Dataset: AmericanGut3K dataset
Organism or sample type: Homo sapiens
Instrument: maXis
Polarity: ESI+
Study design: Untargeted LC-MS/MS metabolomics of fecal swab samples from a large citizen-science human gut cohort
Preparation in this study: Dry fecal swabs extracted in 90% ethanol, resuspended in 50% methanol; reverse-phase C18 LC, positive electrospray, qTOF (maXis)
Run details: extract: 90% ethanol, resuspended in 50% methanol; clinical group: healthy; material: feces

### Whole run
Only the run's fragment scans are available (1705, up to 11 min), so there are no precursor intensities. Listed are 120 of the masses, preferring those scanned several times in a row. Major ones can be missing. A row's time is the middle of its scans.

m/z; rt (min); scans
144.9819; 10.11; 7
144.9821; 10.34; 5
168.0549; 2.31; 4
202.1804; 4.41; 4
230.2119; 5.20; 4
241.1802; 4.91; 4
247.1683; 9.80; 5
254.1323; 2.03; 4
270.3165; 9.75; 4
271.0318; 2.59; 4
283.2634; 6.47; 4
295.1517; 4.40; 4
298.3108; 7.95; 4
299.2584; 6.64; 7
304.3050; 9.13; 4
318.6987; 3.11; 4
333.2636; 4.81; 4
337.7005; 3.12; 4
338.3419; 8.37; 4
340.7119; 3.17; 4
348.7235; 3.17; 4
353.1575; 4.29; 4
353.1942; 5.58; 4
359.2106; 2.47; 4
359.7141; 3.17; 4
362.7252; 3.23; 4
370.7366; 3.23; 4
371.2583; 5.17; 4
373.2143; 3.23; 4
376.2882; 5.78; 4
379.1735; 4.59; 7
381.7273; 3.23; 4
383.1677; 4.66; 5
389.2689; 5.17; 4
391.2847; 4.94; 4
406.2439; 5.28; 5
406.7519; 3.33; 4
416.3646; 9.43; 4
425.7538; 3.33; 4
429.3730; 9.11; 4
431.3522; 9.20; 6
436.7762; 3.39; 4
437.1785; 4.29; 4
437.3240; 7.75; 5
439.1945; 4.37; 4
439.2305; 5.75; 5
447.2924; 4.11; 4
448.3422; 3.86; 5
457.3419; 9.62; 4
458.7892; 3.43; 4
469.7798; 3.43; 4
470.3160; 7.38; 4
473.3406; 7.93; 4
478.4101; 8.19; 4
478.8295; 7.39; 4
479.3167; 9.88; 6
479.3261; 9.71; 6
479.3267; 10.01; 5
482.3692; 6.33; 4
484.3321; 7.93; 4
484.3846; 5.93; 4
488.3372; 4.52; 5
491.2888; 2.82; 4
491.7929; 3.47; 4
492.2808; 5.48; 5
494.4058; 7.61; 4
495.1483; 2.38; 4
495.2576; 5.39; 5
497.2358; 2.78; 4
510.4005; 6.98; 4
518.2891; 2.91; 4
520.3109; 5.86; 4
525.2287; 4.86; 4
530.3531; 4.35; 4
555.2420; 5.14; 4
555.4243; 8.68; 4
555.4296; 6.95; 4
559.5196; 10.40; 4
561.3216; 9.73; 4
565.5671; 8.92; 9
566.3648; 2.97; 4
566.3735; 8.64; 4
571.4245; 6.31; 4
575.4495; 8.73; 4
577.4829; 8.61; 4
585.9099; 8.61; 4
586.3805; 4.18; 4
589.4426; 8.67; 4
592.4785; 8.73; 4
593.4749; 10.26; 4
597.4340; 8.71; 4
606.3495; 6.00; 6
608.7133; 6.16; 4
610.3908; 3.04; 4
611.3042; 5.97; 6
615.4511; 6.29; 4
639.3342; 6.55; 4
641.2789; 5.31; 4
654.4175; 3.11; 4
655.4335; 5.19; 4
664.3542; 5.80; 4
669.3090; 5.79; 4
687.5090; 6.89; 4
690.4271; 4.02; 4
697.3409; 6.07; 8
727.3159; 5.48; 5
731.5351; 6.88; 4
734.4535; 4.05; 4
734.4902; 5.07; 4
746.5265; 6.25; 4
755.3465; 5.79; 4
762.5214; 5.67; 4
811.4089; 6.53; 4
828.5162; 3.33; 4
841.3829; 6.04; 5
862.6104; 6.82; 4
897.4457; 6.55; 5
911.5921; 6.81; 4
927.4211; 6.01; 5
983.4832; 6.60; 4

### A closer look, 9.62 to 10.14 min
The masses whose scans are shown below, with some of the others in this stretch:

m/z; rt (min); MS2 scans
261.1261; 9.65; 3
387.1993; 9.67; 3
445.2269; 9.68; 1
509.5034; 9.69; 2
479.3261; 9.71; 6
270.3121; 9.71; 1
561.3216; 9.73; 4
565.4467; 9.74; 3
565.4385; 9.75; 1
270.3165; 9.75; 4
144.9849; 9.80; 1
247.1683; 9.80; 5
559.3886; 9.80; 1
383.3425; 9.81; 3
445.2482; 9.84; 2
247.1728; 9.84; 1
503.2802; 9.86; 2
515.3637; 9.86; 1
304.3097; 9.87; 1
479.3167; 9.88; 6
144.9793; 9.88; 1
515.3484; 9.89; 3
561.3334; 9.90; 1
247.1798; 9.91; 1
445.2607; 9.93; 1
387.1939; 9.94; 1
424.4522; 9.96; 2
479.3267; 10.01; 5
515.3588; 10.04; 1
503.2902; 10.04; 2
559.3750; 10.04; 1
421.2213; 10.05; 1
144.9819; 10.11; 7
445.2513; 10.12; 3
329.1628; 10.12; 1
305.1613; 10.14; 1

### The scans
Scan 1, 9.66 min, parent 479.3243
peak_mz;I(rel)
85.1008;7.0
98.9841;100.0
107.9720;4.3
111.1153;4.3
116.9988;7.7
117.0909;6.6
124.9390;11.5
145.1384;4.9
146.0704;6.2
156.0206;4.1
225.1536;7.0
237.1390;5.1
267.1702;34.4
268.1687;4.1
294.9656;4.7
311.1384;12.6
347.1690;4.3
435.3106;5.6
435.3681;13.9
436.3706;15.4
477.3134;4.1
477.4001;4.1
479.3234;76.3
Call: Ion formula probably C28H44N2NaO3+. Another ion of the same compound would help confirm this.

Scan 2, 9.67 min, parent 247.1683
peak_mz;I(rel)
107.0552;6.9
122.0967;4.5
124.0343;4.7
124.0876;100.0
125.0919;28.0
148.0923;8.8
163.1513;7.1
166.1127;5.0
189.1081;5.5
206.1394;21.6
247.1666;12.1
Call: Ion formula probably C12H19N6+. A better scan would help confirm this.

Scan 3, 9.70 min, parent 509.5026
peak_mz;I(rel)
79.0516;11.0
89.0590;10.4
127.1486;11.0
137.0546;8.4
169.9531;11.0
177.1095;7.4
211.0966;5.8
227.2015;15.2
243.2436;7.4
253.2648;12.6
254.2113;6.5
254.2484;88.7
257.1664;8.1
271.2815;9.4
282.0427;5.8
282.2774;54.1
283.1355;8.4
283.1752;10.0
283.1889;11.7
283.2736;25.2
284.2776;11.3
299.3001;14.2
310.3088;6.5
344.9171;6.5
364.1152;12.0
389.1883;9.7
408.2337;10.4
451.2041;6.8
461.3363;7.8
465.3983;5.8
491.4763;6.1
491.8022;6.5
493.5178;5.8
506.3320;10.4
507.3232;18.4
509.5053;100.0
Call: Ion formula probably C32H65N2O2+. A better scan would help confirm this.

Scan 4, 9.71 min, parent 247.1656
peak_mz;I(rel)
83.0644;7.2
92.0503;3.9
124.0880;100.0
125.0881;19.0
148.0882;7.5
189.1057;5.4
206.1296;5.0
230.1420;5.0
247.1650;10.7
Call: Composition C11H23N2O4+; not identified further. A better scan would help confirm this.

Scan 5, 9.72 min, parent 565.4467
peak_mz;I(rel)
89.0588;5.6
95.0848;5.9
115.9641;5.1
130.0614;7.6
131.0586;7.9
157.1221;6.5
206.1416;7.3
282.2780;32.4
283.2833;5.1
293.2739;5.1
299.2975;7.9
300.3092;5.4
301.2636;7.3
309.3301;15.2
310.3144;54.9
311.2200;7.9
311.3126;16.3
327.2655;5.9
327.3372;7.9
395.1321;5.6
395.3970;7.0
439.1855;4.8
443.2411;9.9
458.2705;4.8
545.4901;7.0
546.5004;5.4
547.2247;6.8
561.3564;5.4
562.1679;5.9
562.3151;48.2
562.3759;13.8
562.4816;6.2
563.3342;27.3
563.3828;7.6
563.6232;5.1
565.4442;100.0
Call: Ion formula probably C32H62NaO6+. Another ion of the same compound would help confirm this.

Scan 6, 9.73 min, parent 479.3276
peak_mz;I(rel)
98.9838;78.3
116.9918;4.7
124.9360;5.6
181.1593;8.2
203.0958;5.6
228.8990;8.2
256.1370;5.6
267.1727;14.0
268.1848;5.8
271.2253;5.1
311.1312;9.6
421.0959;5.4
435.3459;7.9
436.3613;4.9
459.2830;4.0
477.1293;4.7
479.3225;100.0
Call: Formula candidates: C28H48O4P+, score 0.10. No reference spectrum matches.

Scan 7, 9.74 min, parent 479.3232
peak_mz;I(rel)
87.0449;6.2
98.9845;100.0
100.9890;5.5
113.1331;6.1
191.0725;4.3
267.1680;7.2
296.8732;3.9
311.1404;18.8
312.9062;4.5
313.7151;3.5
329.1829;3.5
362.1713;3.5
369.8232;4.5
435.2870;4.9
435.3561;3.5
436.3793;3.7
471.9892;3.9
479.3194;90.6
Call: Small ions: 113.1331 C8H17+, 87.0449 C4H7O2+. No confident formula. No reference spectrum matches.

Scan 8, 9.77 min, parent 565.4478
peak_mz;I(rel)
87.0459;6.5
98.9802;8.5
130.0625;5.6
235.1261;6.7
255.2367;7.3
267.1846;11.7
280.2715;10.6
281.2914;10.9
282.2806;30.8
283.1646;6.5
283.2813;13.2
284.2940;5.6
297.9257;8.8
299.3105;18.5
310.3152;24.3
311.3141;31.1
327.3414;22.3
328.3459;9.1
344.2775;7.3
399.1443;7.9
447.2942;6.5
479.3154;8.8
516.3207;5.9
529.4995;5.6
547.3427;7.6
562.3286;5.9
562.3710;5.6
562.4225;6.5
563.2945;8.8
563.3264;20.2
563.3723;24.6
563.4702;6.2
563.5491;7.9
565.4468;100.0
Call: Ion formula probably C32H62NaO6+. Another ion of the same compound would help confirm this.

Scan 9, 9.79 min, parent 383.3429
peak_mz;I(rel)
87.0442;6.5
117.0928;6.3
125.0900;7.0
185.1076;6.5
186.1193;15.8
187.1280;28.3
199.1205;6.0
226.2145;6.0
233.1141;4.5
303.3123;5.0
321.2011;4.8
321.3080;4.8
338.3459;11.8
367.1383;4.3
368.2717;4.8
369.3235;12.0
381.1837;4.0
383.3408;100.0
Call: Ion formula probably C26H43N2+. A better scan would help confirm this.

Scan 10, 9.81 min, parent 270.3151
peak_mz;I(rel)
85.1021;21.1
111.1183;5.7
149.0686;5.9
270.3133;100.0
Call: Composition C18H40N+; not identified further. A better scan would help confirm this.

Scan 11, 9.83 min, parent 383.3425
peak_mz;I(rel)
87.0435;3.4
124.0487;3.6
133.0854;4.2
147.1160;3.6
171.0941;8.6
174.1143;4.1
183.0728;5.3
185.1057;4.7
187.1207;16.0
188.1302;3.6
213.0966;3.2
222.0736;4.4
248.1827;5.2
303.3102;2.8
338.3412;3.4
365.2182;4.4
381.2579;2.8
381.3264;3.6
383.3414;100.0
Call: Ion formula probably C26H43N2+. A better scan would help confirm this.

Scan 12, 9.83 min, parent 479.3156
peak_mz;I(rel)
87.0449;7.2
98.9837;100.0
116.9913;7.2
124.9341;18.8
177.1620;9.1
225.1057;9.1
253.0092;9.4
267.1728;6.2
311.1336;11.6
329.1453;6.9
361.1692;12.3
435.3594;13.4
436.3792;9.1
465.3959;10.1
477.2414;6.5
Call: Ion formula probably C24H48O7P+. A better scan would help confirm this.

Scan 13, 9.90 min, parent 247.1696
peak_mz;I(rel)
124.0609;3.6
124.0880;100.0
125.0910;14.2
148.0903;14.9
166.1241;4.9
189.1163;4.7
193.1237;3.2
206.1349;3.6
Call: Ion formula probably C16H23O2+. A better scan would help confirm this.

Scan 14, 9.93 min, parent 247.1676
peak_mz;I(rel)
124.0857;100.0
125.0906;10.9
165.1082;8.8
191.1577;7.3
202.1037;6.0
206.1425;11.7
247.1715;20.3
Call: Ion formula probably C12H19N6+. A better scan would help confirm this.

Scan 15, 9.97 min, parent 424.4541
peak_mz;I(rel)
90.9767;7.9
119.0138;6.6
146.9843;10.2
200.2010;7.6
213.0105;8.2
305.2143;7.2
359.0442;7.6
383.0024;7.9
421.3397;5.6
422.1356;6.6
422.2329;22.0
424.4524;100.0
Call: Ion formula probably C28H58NO+. A better scan would help confirm this.

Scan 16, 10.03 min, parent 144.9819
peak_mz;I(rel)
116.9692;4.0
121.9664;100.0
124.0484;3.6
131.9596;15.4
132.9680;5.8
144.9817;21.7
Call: Ion formula probably C2H7ClO3P+. A better scan would help confirm this. Some main peaks are unassigned, so the spectrum may be mixed.

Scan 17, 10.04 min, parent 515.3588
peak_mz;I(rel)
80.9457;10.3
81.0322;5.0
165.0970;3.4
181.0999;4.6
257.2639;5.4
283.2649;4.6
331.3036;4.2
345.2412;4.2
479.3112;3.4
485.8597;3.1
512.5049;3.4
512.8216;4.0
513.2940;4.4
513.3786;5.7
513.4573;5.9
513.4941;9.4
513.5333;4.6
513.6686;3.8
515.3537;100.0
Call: Ion formula probably C28H51O8+. A better scan would help confirm this.

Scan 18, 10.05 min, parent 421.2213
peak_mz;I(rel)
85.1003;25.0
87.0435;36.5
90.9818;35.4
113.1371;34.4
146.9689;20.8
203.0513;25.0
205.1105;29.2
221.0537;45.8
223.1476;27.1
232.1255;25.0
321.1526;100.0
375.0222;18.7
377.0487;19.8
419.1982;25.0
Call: Small ions: 87.0435 C4H7O2+, 85.1003 C6H13+. No confident formula. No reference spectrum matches.

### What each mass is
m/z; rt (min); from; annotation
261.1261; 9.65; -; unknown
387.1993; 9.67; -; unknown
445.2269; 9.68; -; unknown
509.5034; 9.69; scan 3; tentatively C32H65N2O2+
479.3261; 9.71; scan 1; tentatively C28H44N2NaO3+
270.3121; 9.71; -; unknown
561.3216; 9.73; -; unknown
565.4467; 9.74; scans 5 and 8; tentatively C32H62NaO6+
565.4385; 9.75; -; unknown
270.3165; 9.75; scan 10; probably C18H40N+
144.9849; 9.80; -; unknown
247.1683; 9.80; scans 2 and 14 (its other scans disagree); tentatively C12H19N6+
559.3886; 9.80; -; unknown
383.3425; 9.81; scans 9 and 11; tentatively C26H43N2+
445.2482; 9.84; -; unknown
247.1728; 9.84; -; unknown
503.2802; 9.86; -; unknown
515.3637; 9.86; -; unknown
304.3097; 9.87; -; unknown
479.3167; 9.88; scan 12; tentatively C24H48O7P+
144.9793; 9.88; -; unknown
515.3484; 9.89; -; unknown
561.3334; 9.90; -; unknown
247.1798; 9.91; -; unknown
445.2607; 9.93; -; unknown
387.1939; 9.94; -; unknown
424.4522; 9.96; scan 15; tentatively C28H58NO+
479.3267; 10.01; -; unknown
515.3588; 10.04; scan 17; tentatively C28H51O8+
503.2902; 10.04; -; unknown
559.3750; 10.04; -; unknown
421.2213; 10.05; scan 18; unknown
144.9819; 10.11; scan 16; tentatively C2H7ClO3P+ (the spectrum may be mixed)
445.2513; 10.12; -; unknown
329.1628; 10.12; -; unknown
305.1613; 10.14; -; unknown